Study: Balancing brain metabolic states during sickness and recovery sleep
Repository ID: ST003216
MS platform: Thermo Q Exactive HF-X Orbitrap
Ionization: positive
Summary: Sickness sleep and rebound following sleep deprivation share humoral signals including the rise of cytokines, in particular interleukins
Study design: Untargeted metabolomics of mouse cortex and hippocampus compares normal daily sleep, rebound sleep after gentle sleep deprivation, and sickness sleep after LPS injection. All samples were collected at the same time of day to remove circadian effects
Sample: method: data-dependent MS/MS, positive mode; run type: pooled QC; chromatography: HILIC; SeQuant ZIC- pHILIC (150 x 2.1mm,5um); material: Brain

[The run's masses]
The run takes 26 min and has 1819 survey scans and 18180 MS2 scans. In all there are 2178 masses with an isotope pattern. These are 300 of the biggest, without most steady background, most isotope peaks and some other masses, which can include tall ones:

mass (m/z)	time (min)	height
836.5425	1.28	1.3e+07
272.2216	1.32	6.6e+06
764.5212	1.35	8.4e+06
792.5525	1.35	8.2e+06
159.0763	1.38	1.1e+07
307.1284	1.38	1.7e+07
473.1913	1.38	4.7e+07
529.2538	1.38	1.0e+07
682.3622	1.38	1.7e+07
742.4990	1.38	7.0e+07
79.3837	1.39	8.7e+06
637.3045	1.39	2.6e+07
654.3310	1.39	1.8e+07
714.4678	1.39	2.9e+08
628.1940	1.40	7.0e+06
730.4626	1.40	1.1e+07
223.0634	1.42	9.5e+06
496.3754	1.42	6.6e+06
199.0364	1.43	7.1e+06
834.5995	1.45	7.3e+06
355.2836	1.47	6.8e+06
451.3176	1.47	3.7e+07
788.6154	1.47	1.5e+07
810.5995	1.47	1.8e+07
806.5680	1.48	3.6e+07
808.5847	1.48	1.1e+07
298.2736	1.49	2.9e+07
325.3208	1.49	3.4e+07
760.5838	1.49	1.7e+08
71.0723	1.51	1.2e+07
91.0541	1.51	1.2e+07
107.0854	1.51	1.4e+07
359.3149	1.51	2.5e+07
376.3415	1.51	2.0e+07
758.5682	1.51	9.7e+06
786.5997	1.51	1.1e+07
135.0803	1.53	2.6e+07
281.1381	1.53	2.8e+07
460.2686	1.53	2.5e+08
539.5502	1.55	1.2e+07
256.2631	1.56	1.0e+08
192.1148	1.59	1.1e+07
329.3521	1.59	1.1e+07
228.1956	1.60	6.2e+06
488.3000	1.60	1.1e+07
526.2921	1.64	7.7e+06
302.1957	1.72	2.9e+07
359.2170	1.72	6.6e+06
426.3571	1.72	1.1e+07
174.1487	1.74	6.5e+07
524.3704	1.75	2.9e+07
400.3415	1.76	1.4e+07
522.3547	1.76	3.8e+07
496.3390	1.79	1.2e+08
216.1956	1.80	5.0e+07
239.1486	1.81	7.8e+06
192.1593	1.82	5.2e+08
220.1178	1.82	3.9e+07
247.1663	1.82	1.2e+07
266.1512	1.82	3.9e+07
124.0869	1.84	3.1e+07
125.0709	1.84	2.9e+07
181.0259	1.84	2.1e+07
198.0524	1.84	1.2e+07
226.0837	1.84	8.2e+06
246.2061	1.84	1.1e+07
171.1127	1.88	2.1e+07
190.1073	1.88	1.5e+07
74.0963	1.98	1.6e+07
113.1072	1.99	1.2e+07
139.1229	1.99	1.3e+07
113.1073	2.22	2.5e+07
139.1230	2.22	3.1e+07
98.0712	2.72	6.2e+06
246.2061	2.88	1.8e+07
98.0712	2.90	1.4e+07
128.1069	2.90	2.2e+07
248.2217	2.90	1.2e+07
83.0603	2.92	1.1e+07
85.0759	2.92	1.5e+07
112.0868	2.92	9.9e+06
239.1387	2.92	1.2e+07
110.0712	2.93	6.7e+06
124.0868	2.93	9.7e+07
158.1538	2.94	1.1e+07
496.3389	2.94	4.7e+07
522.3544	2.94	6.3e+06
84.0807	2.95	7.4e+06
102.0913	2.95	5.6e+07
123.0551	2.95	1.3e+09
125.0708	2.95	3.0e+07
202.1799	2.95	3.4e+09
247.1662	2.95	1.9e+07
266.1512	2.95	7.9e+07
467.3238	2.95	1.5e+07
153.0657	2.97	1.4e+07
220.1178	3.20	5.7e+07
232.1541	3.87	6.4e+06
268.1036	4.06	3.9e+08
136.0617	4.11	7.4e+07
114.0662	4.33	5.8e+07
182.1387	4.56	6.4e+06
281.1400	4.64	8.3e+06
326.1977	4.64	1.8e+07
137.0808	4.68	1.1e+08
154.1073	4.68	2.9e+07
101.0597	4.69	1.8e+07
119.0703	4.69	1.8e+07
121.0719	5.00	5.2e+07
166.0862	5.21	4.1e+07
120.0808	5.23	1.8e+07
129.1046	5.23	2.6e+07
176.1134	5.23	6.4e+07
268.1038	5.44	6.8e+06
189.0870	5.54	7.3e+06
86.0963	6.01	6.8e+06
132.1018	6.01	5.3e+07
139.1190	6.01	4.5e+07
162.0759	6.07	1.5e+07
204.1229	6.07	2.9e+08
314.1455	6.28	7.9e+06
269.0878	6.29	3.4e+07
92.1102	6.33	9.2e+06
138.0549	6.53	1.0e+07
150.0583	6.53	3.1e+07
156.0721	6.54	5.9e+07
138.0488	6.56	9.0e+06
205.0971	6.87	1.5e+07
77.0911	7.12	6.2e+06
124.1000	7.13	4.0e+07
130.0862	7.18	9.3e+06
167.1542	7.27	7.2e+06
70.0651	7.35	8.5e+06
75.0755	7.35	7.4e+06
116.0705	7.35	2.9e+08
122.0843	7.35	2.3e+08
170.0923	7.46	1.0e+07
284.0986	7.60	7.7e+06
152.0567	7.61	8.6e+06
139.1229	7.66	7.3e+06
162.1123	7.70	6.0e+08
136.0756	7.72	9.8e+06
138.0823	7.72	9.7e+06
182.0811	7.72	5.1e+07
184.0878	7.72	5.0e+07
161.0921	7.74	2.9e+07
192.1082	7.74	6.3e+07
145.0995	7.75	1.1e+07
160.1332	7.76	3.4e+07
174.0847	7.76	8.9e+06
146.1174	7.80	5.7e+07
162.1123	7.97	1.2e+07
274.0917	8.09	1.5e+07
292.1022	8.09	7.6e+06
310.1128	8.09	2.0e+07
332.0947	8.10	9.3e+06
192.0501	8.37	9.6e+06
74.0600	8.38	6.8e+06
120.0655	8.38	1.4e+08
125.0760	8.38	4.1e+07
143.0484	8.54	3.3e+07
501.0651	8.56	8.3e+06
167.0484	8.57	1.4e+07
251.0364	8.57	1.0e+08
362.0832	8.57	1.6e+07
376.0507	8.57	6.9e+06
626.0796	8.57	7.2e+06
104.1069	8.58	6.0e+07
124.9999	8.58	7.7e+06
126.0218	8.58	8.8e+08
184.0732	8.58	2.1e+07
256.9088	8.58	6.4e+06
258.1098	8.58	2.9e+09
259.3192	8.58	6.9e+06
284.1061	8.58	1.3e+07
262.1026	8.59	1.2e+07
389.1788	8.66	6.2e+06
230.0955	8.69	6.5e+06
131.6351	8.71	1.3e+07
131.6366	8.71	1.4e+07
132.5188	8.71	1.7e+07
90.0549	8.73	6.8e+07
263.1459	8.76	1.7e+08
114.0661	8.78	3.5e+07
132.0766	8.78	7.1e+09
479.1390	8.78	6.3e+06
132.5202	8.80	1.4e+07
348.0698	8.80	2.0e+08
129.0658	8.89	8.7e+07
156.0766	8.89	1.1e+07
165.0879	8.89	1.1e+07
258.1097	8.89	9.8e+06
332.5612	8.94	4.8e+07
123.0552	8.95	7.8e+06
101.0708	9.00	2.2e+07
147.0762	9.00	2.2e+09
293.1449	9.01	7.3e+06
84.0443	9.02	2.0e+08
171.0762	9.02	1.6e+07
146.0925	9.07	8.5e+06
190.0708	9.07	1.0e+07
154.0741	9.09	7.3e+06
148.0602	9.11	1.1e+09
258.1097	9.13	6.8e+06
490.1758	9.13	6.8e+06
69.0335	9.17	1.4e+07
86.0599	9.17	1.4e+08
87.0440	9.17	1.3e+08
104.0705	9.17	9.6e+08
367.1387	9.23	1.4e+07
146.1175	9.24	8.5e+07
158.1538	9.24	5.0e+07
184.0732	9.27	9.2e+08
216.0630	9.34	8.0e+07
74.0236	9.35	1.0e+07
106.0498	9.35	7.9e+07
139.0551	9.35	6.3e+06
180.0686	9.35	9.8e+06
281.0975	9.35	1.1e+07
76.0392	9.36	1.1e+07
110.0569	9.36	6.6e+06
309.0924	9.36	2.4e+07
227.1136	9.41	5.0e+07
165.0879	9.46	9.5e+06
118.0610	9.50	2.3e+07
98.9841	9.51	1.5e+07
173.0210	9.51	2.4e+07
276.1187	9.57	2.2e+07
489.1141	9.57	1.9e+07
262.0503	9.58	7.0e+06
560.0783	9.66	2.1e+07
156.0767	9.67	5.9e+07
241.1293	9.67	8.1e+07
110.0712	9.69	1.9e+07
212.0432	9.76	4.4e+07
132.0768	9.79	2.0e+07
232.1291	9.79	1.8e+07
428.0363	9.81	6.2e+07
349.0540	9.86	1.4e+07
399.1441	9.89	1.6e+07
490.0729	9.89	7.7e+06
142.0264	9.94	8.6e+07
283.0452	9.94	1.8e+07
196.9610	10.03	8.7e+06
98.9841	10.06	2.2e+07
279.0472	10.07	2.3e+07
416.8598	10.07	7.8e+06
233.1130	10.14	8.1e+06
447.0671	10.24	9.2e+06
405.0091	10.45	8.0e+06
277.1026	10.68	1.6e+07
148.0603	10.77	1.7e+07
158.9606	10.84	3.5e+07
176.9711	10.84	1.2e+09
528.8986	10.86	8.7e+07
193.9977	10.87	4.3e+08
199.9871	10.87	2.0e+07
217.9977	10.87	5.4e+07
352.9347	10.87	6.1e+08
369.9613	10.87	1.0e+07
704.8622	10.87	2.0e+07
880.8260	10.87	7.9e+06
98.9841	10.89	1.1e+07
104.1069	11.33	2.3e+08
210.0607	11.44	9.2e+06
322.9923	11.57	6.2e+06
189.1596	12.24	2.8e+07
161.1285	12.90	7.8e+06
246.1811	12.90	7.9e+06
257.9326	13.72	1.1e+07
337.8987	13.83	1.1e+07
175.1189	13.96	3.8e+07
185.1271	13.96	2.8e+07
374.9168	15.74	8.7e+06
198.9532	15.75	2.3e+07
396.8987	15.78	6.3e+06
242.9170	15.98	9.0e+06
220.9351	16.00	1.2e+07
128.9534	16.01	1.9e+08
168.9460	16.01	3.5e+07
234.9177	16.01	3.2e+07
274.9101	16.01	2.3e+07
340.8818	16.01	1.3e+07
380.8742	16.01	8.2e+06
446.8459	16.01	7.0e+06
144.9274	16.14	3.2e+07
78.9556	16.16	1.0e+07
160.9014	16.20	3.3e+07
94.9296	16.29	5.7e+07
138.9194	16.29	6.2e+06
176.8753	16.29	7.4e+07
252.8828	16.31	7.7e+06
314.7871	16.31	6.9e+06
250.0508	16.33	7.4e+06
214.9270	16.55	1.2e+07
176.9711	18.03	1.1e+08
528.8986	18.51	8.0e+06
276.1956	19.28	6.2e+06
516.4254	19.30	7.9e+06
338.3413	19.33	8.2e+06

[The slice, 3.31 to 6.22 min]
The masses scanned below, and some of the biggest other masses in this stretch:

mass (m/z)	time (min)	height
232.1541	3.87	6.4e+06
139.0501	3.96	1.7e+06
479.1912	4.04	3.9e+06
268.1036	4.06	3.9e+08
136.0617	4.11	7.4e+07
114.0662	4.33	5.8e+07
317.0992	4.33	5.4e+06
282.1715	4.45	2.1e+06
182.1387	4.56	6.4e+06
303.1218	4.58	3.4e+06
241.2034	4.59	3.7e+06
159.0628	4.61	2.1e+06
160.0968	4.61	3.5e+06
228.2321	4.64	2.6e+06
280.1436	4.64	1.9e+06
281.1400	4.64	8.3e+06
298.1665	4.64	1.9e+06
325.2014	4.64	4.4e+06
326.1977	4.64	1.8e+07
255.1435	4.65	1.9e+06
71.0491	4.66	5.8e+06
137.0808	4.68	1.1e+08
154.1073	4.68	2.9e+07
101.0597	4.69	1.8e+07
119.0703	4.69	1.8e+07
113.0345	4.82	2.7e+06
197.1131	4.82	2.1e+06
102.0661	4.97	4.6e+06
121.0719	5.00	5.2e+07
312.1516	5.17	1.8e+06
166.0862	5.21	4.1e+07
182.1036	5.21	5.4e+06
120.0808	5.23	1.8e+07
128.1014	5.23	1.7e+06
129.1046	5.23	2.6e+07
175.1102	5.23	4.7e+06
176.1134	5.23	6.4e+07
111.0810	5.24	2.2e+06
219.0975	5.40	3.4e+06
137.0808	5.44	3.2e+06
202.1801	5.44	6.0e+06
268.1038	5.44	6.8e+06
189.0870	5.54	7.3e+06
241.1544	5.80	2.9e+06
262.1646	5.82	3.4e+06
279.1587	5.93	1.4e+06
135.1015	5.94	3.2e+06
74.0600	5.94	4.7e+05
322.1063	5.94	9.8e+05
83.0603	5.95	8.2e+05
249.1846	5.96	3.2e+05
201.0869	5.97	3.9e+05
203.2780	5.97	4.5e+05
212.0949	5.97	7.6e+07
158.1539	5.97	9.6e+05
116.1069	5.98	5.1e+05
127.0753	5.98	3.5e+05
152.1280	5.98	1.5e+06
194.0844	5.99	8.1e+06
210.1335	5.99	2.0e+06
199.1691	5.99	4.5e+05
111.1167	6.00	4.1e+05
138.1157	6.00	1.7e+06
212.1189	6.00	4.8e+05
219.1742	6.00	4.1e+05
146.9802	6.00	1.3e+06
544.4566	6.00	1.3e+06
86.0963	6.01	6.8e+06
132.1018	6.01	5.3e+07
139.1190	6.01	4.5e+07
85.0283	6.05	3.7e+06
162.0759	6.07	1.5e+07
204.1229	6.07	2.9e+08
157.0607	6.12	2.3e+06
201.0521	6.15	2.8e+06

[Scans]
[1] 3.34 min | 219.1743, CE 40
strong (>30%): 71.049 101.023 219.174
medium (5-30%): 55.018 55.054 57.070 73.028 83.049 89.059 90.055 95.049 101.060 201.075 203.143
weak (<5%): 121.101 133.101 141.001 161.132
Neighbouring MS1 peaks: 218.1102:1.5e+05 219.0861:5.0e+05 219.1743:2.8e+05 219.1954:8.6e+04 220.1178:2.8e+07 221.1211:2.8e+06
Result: Ion formula probably C15H23O+. The spectrum may be mixed.
Assigned peaks:
  219.174 precursor
  203.143 C14H19O+ (CH4 lost)
  161.132 C12H17+ (C3H6O lost)
  133.101 C10H13+ (C5H10O lost)
  121.101 C9H13+ (C6H10O lost)
  95.049 C6H7O+ (C9H16 lost)
  83.049 C5H7O+ (C10H16 lost)
  71.049 C4H7O+ (C11H16 lost)
  57.070 C4H9+ (C11H14O lost)
  55.054 C4H7+ (C11H16O lost)
  55.018 C3H3O+ (C12H20 lost)

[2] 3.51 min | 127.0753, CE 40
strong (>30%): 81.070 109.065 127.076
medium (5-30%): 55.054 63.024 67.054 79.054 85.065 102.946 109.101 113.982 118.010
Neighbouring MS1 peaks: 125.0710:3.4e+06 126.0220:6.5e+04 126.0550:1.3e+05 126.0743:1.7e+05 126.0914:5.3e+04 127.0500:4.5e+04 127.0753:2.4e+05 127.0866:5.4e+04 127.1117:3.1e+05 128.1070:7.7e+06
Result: The ion is C7H11O2+.
Assigned peaks:
  127.076 precursor
  109.065 C7H9O+ (H2O lost)
  85.065 C5H9O+ (C2H2O lost)
  81.070 C6H9+ (CH2O2 lost)
  79.054 C6H7+ (CH4O2 lost)
  67.054 C5H7+ (C2H4O2 lost)
  55.054 C4H7+ (C3H4O2 lost)

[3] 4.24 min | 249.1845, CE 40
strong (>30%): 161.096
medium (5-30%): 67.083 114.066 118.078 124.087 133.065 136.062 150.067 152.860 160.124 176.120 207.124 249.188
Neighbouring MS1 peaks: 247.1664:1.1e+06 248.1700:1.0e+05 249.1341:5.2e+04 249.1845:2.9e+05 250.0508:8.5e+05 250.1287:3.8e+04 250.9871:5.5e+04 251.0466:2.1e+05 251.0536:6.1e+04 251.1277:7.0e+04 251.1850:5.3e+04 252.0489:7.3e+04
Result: C16H25O2+; most likely C16H24O2 as [M+H]+. No structure assigned.
Assigned peaks:
  249.188 precursor
  176.120 C12H16O+•
  161.096 C11H13O+ (C5H12O lost)
  160.124 C12H16+•
  150.067 C9H10O2+•
  133.065 C9H9O+ (C7H16O lost)
  118.078 C9H10+•

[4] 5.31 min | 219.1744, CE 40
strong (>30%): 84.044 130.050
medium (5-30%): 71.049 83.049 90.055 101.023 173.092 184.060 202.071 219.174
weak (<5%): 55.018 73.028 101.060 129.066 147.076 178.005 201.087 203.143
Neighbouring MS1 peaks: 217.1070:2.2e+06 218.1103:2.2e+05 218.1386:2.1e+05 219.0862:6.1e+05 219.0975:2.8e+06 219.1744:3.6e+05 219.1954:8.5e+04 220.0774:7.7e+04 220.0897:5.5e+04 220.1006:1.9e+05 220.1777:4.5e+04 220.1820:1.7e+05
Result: Ion formula probably C15H23O+. The call may need more than this one scan. Some main peaks are unassigned, so the spectrum may be mixed. The spectrum may be mixed.

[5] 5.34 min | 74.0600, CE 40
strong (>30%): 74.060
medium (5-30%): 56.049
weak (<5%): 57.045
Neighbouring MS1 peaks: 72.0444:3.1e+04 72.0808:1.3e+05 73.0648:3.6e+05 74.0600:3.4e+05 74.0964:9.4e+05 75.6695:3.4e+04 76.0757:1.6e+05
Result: C3H8NO+; most likely C3H7NO as [M+H]+. No structure assigned. The spectrum may be mixed.
Ranked candidates for C3H7NO [M+H]+:
  N-Methylacetamide, CNC(C)=O: 0.09
  Dimethylformamide, CN(C)C=O: 0.08
  Oxazolidine, C1COCN1: 0.05
  Acetone oxime, CC(C)=NO: 0.05
  Propanamide, CCC(N)=O: 0.04
  not listed: 0.69
Assigned peaks:
  74.060 precursor
  56.049 C3H6N+ (H2O lost)

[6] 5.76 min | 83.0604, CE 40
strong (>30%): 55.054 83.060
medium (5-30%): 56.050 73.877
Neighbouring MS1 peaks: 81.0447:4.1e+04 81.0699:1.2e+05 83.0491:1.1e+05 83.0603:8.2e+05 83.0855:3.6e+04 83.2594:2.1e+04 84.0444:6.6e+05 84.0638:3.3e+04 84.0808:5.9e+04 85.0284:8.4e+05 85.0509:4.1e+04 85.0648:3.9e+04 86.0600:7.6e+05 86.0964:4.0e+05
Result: C4H7N2+; most likely C4H6N2 as [M+H]+. No structure assigned.

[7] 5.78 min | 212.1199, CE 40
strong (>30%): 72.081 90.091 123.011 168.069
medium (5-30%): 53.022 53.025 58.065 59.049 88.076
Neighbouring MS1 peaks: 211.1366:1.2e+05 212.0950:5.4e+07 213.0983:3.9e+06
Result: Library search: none. No confident formula. Small ions: 72.081 C4H10N+, 58.065 C3H8N+. The spectrum may be mixed.

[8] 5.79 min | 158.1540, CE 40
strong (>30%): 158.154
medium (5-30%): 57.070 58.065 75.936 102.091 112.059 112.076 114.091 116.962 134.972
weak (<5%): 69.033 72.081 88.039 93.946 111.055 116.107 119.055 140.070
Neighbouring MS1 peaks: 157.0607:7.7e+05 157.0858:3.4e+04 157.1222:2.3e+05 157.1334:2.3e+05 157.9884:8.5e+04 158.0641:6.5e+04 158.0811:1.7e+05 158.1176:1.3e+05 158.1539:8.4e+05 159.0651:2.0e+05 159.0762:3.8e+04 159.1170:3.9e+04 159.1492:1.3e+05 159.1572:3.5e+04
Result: C9H20NO+; most likely C9H19NO as [M+H]+. No structure assigned.
Assigned peaks:
  158.154 precursor
  116.107 C6H14NO+ (C3H6 lost)
  114.091 C6H12NO+ (C3H8 lost)
  102.091 C5H12NO+ (C4H8 lost)
  72.081 C4H10N+ (C5H10O lost)
  69.033 C4H5O+
  58.065 C3H8N+ (C6H12O lost)
  57.070 C4H9+ (C5H11NO lost)

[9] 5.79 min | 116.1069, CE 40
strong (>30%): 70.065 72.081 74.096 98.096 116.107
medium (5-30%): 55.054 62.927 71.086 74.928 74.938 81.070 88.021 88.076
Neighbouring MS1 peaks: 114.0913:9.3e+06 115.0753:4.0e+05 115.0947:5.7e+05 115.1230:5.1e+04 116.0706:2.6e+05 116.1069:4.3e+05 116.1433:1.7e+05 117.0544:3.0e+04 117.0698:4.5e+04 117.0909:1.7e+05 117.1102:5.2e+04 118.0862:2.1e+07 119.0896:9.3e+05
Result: The ion is C6H14NO+.
Assigned peaks:
  116.107 precursor
  98.096 C6H12N+ (H2O lost)
  88.076 C4H10NO+ (C2H4 lost)
  81.070 C6H9+ (H2O + NH3 lost)
  74.096 C4H12N+ (C2H2O lost)
  72.081 C4H10N+ (C2H4O lost)
  71.086 C5H11+ (CH3NO lost)
  70.065 C4H8N+ (C2H6O lost)
  55.054 C4H7+ (C2H7NO lost)

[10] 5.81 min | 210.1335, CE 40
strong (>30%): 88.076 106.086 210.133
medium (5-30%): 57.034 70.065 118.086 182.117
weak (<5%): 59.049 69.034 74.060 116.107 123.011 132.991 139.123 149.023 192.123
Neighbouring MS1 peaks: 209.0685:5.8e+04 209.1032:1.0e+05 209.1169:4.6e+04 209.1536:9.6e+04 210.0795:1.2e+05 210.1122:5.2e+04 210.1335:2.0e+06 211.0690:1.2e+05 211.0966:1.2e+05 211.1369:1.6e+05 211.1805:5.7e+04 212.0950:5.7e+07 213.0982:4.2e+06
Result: The ion is C8H20NO5+. Likely class: Organonitrogen compounds.
Assigned peaks:
  210.133 precursor
  192.123 C8H18NO4+ (H2O lost)
  118.086 C5H12NO2+ (C3H8O3 lost)
  106.086 C4H12NO2+ (C4H8O3 lost)
  88.076 C4H10NO+ (C4H10O4 lost)
  70.065 C4H8N+
  57.034 C3H5O+

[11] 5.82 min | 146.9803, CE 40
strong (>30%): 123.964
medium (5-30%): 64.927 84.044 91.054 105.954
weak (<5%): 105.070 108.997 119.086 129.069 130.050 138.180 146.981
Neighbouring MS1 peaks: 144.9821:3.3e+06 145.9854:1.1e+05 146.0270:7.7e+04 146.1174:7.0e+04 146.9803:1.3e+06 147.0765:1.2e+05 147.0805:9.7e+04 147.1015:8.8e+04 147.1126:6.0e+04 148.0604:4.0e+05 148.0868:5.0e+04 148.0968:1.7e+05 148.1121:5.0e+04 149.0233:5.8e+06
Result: Reads as inorganic or metal-containing ion.

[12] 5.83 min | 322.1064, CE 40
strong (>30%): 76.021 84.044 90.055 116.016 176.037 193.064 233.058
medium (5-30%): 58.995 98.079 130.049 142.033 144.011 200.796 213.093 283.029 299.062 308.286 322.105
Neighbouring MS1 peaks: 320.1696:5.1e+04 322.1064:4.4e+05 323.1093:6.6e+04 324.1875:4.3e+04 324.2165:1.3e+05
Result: [M+H]+ of C11H19N3O6S; a weak lead is COC(=O)CNC(=O)C(CS)NC(=O)CCC(N)C(=O)O or something close to it.
Assigned peaks:
  322.105 precursor
  233.058 C8H13N2O4S+ (C3H7NO2 lost)
  193.064 C6H13N2O3S+ (C5H7NO3 lost)
  176.037 C6H10NO3S+ (C5H10N2O3 lost)
  144.011 C5H6NO2S+ (C6H14N2O4 lost)
  142.033 C6H8NOS+ (C5H12N2O5 lost)
  130.049 C5H8NO3+ (C6H12N2O3S lost)
  116.016 C4H6NOS+
  90.055 C3H8NO2+
  84.044 C4H6NO+
  76.021 C2H6NS+
  58.995 C2H3S+

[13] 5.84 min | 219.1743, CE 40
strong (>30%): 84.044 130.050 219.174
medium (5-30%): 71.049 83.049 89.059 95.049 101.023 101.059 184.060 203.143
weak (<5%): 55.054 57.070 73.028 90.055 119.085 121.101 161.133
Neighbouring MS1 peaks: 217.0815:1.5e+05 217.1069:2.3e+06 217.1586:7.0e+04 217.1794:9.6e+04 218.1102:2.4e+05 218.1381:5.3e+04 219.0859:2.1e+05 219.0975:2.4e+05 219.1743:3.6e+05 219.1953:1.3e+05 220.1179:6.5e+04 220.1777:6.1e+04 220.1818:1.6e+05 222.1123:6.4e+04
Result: The ion is C15H23O+. This scan alone may not settle the call. The spectrum may be mixed.

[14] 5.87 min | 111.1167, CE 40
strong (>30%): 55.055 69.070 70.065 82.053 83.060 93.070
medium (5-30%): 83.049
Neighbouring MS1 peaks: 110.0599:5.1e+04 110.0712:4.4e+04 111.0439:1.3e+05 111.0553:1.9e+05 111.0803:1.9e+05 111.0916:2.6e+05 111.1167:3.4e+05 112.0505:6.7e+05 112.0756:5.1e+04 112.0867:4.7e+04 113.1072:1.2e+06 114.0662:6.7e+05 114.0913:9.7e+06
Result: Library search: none. No confident formula. Precursor loses C3H6 to 69.070, C4H8 to 55.055. Small ions: 69.070 C5H9+, 55.055 C4H7+. The spectrum may be mixed.

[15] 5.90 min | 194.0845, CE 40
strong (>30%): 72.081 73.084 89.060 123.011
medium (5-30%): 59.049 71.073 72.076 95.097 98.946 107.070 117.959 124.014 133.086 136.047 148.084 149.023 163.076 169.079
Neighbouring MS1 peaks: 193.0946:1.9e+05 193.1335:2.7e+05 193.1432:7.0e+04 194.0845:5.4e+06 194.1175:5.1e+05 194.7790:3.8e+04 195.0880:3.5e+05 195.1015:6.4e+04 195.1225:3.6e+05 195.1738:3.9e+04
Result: Ion formula probably C7H16NO3S+.
Assigned peaks:
  133.086 C6H13O3+ (CH3NS lost)
  123.011 C3H7O3S+ (C4H9N lost)
  107.070 C4H11O3+ (C3H5NS lost)
  89.060 C4H9O2+ (C3H7NOS lost)
  72.081 C4H10N+ (C3H6O3S lost)
  59.049 C3H7O+ (C4H9NO2S lost)

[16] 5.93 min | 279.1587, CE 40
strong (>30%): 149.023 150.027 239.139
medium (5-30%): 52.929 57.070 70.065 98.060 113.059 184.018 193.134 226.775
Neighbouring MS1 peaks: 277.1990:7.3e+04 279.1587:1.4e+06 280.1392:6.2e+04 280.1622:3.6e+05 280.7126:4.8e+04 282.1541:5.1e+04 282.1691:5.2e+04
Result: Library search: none. No confident formula. Small ions: 113.059 C6H9O2+, 98.060 C5H8NO+, 70.065 C4H8N+, 57.070 C4H9+.

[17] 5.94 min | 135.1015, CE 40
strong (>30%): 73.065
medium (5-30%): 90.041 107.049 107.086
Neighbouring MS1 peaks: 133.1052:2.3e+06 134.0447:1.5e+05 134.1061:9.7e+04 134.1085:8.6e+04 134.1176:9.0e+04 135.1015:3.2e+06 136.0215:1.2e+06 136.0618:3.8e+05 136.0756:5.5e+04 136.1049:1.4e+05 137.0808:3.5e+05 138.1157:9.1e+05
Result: C6H15O3+; most likely C6H14O3 as [M+H]+. No structure assigned.
Ranked candidates for C6H14O3 [M+H]+:
  2-(2-Ethoxyethoxy)ethanol, CCOCCOCCO: 0.34
  1-methoxy-2-(methoxymethoxy)propane, COCOC(C)COC: 0.04
  not listed: 0.62
Assigned peaks:
  73.065 C4H9O+ (C2H6O2 lost)

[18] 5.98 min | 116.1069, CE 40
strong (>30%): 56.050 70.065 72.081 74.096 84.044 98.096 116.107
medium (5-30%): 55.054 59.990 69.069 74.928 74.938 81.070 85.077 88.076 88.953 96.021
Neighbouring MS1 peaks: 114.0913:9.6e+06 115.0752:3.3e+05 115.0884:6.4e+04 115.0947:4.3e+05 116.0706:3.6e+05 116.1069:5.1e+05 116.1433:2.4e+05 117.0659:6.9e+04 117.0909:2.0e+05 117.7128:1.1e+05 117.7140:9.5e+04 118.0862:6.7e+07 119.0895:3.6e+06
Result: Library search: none. No confident formula. Precursor loses H2O to 98.096, C2H2O to 74.096, C2H6O to 70.065. Small ions: 98.096 C6H12N+, 88.076 C4H10NO+, 74.096 C4H12N+, 72.081 C4H10N+, 70.065 C4H8N+, 69.069 C5H9+, 56.050 C3H6N+, 55.054 C4H7+. Commonly read as 70.065 (proline immonium), though other structures fit. The spectrum may be mixed.

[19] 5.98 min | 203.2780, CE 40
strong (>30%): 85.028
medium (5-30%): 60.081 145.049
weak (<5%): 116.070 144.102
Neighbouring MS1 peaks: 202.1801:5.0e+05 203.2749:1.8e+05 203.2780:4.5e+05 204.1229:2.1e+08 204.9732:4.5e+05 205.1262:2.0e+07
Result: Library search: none. No confident formula.

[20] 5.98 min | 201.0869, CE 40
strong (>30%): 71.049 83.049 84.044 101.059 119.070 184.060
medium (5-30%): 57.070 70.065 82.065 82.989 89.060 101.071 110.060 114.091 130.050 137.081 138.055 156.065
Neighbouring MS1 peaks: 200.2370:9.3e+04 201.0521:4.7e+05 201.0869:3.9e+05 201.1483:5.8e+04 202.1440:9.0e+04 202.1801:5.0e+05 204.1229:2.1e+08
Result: The ion is C8H13N2O4+.
Ranked candidates for C8H12N2O4 [M+H]+:
  2-amino-5-oxo-5-(prop-2-enoylamino)pentanoic acid, C=CC(=O)NC(=O)CCC(N)C(=O)O: 0.06
  5-amino-5-oxo-2-(prop-2-enoylamino)pentanoic acid, C=CC(=O)NC(CCC(N)=O)C(=O)O: 0.04
  not listed: 0.90
Assigned peaks:
  184.060 C8H10NO4+ (NH3 lost)
  156.065 C7H10NO3+ (CH3NO lost)
  138.055 C7H8NO2+ (CH5NO2 lost)
  130.050 C5H8NO3+ (C3H5NO lost)
  119.070 C5H11O3+ (C3H2N2O lost)
  114.091 C6H12NO+ (C2HNO3 lost)
  110.060 C6H8NO+ (C2H5NO3 lost)
  101.071 C4H9N2O+ (C4H4O3 lost)
  101.059 C5H9O2+ (C3H4N2O2 lost)
  89.060 C4H9O2+ (C4H4N2O2 lost)
  84.044 C4H6NO+ (C4H7NO3 lost)
  83.049 C5H7O+ (C3H6N2O3 lost)
  82.065 C5H8N+ (C3H5NO4 lost)
  71.049 C4H7O+ (C4H6N2O3 lost)
  70.065 C4H8N+ (C4H5NO4 lost)
  57.070 C4H9+ (C4H4N2O4 lost)

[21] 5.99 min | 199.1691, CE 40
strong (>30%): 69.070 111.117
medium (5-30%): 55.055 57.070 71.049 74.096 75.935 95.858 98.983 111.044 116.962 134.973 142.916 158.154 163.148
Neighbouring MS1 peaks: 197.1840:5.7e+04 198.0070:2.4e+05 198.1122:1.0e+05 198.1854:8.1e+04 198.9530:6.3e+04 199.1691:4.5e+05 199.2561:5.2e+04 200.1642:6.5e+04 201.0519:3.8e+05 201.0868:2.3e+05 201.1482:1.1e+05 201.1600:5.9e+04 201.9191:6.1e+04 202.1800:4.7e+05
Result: Ion formula probably C12H23O2+. The call may need more than this one scan.
Ranked candidates for C12H24O3 [M+H-H2O]+:
  CC(C)C(=O)OCC(C)(C)C(O)C(C)C: 0.12
  not listed: 0.88
Assigned peaks:
  163.148 C12H19+ (2 H2O lost)
  111.117 C8H15+ (C4H8O2 lost)
  71.049 C4H7O+ (C8H16O lost)
  69.070 C5H9+ (C7H14O2 lost)
  57.070 C4H9+ (C8H14O2 lost)
  55.055 C4H7+ (C8H16O2 lost)

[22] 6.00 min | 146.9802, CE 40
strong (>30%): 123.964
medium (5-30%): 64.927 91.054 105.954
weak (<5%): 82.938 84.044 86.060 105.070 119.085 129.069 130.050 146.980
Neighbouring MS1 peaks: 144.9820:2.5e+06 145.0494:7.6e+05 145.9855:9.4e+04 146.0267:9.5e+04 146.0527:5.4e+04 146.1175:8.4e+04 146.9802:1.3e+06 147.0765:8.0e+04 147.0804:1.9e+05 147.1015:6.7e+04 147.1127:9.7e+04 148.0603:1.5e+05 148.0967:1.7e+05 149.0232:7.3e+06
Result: Reads as inorganic or metal-containing ion. This scan alone may not settle the call.

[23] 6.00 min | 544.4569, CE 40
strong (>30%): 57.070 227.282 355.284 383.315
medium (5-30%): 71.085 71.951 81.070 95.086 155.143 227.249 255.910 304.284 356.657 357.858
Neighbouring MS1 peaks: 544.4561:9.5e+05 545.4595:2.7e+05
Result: The ion is C31H62NO6+.
Assigned peaks:
  383.315 C23H43O4+ (C8H19NO2 lost)
  355.284 C21H39O4+ (C10H23NO2 lost)
  304.284 C17H38NO3+
  155.143 C10H19O+
  95.086 C7H11+
  81.070 C6H9+
  71.085 C5H11+
  57.070 C4H9+

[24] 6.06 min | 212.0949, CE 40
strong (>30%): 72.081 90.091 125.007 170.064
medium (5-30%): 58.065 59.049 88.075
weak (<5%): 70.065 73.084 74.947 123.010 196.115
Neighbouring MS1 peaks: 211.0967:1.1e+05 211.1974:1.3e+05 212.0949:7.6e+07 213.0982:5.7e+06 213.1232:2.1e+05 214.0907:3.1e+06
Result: C7H18NO4S+; most likely C7H17NO4S as [M+H]+. No structure assigned. Likely class: Organic sulfonic acids and derivatives.
Ranked candidates for C7H17NO4S [M+H]+:
  C[N+](C)(CCO)CCCS(=O)(=O)[O-]: 0.34
  CCN(CCO)CCCS(=O)(=O)O (in silico): 0.04
  not listed: 0.62
Assigned peaks:
  90.091 C4H12NO+ (C3H6O3S lost)
  88.075 C4H10NO+ (C3H8O3S lost)
  72.081 C4H10N+ (C3H8O4S lost)
  70.065 C4H8N+
  59.049 C3H7O+ (C4H11NO3S lost)
  58.065 C3H8N+ (C4H10O4S lost)

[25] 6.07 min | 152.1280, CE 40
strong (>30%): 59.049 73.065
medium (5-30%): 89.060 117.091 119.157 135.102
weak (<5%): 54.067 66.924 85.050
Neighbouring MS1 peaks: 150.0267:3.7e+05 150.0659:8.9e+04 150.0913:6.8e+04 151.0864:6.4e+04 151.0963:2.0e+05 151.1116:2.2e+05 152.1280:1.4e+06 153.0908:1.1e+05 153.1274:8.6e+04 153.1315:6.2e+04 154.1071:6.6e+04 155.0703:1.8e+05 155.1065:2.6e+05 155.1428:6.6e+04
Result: C6H18NO3+; most likely C6H14O3 as [M+NH4]+. No structure assigned.
Assigned peaks:
  135.102 C6H15O3+ (NH3 lost)
  117.091 C6H13O2+ (H2O + NH3 lost)
  89.060 C4H9O2+
  73.065 C4H9O+
  59.049 C3H7O+

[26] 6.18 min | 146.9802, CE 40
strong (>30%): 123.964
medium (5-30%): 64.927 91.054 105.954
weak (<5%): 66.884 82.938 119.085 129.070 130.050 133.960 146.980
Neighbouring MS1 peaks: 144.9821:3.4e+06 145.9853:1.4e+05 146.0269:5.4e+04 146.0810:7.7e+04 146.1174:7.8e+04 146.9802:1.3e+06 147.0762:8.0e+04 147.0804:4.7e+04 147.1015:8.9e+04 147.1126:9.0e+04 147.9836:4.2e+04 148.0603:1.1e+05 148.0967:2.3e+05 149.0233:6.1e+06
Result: Probably not a sample metabolite as such: magnesium adduct ion, MgC2H4N2O2Cl+.

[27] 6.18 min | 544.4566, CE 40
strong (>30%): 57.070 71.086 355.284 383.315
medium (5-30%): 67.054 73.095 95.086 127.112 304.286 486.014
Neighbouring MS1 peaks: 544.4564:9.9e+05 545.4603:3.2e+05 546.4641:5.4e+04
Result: C31H62NO6+; most likely C31H58O6 as [M+NH4]+. No structure assigned. Likely class: Glycerolipids.
Assigned peaks:
  383.315 C23H43O4+ (C8H19NO2 lost)
  355.284 C21H39O4+ (C10H23NO2 lost)
  127.112 C8H15O+
  95.086 C7H11+
  71.086 C5H11+
  67.054 C5H7+
  57.070 C4H9+

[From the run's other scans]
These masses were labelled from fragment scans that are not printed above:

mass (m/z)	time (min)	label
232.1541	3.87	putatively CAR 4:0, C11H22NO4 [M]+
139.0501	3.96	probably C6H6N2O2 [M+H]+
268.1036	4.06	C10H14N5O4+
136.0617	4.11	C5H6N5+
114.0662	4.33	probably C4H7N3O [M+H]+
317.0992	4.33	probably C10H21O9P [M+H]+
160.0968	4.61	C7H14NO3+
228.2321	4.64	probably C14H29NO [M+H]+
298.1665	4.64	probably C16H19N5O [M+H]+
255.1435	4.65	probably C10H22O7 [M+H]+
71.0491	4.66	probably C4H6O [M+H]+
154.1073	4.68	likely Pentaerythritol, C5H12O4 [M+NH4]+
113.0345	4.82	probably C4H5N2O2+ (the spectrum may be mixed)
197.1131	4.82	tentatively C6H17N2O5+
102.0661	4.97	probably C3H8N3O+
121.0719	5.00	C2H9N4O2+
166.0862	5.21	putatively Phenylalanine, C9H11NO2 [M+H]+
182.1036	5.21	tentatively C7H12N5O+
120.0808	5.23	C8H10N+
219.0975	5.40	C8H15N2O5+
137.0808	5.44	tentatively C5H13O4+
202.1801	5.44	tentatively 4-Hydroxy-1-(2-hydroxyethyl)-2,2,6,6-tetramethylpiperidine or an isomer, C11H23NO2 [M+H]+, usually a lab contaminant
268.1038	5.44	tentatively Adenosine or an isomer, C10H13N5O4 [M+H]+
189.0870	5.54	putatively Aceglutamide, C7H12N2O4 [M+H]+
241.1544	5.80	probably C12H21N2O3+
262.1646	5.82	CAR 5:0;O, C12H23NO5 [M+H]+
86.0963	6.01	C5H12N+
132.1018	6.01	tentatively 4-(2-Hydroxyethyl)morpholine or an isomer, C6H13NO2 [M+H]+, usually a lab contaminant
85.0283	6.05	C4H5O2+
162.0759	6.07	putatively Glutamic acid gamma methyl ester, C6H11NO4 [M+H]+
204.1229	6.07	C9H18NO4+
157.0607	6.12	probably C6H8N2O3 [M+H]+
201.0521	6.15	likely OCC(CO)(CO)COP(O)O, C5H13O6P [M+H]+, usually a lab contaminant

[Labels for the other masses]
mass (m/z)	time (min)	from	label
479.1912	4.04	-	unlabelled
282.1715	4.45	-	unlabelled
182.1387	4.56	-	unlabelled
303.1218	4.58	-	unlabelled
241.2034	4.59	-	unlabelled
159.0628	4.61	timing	probably [M+Na]+ of the molecule that gives 154.1073 (likely Pentaerythritol)
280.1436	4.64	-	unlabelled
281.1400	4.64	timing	probably [M+H-NH3]+ of the molecule that gives 298.1665 (C16H19N5O)
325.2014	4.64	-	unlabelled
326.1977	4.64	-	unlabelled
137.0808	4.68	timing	probably [M+H]+ of the molecule that gives 154.1073 (likely Pentaerythritol)
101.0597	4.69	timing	probably [M+H-2H2O]+ of the molecule that gives 154.1073 (likely Pentaerythritol)
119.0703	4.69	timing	probably [M+H-H2O]+ of the molecule that gives 154.1073 (likely Pentaerythritol)
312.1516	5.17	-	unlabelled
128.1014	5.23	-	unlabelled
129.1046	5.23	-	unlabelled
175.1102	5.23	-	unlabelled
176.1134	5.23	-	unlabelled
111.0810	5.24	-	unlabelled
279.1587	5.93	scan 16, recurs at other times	unlabelled (perhaps background, or a peak's tail)
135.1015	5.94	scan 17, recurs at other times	probably C6H14O3 [M+H]+ (perhaps background, or a peak's tail)
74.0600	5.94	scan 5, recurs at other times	probably C3H7NO [M+H]+ (the spectrum may be mixed) (perhaps background, or a peak's tail)
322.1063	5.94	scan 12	tentatively COC(=O)CNC(=O)C(CS)NC(=O)CCC(N)C(=O)O or an isomer, C11H19N3O6S [M+H]+
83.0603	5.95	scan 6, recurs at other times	probably C4H6N2 [M+H]+ (perhaps background, or a peak's tail)
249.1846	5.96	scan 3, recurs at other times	probably C16H24O2 [M+H]+ (perhaps background, or a peak's tail)
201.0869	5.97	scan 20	C8H13N2O4+
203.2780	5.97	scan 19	unlabelled
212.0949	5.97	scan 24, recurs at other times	probably C7H17NO4S [M+H]+ (perhaps background, or a peak's tail)
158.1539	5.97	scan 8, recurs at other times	probably C9H19NO [M+H]+ (perhaps background, or a peak's tail)
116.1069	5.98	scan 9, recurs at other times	C6H14NO+ (perhaps background, or a peak's tail)
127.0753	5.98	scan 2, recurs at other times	C7H11O2+ (perhaps background, or a peak's tail)
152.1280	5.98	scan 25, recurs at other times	probably C6H14O3 [M+NH4]+ (perhaps background, or a peak's tail)
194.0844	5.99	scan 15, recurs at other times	tentatively C7H16NO3S+ (perhaps background, or a peak's tail)
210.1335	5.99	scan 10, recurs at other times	C8H20NO5+ (perhaps background, or a peak's tail)
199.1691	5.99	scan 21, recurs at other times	tentatively C12H23O2+ (perhaps background, or a peak's tail)
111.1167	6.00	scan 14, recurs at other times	unlabelled (perhaps background, or a peak's tail)
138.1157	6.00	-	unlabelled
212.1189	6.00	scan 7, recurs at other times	unlabelled (perhaps background, or a peak's tail)
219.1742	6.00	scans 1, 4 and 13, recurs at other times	tentatively C15H23O+ (the spectrum may be mixed) (perhaps background, or a peak's tail)
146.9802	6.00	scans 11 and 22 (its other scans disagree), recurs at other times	probably an inorganic or metal-containing ion (perhaps background, or a peak's tail)
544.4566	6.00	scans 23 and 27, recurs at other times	probably C31H58O6 [M+NH4]+ (perhaps background, or a peak's tail)
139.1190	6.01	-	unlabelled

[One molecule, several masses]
- At 4.64 min, 2 masses probably come from one molecule, C16H19N5O: 298.1665 [M+H]+ and 281.1400 [M+H-NH3]+.
- At 4.68 min, 5 masses probably come from one molecule, likely Pentaerythritol (C5H12O4): 154.1073 [M+NH4]+, 137.0808 [M+H]+, 159.0628 [M+Na]+, 119.0703 [M+H-H2O]+ and 101.0597 [M+H-2H2O]+.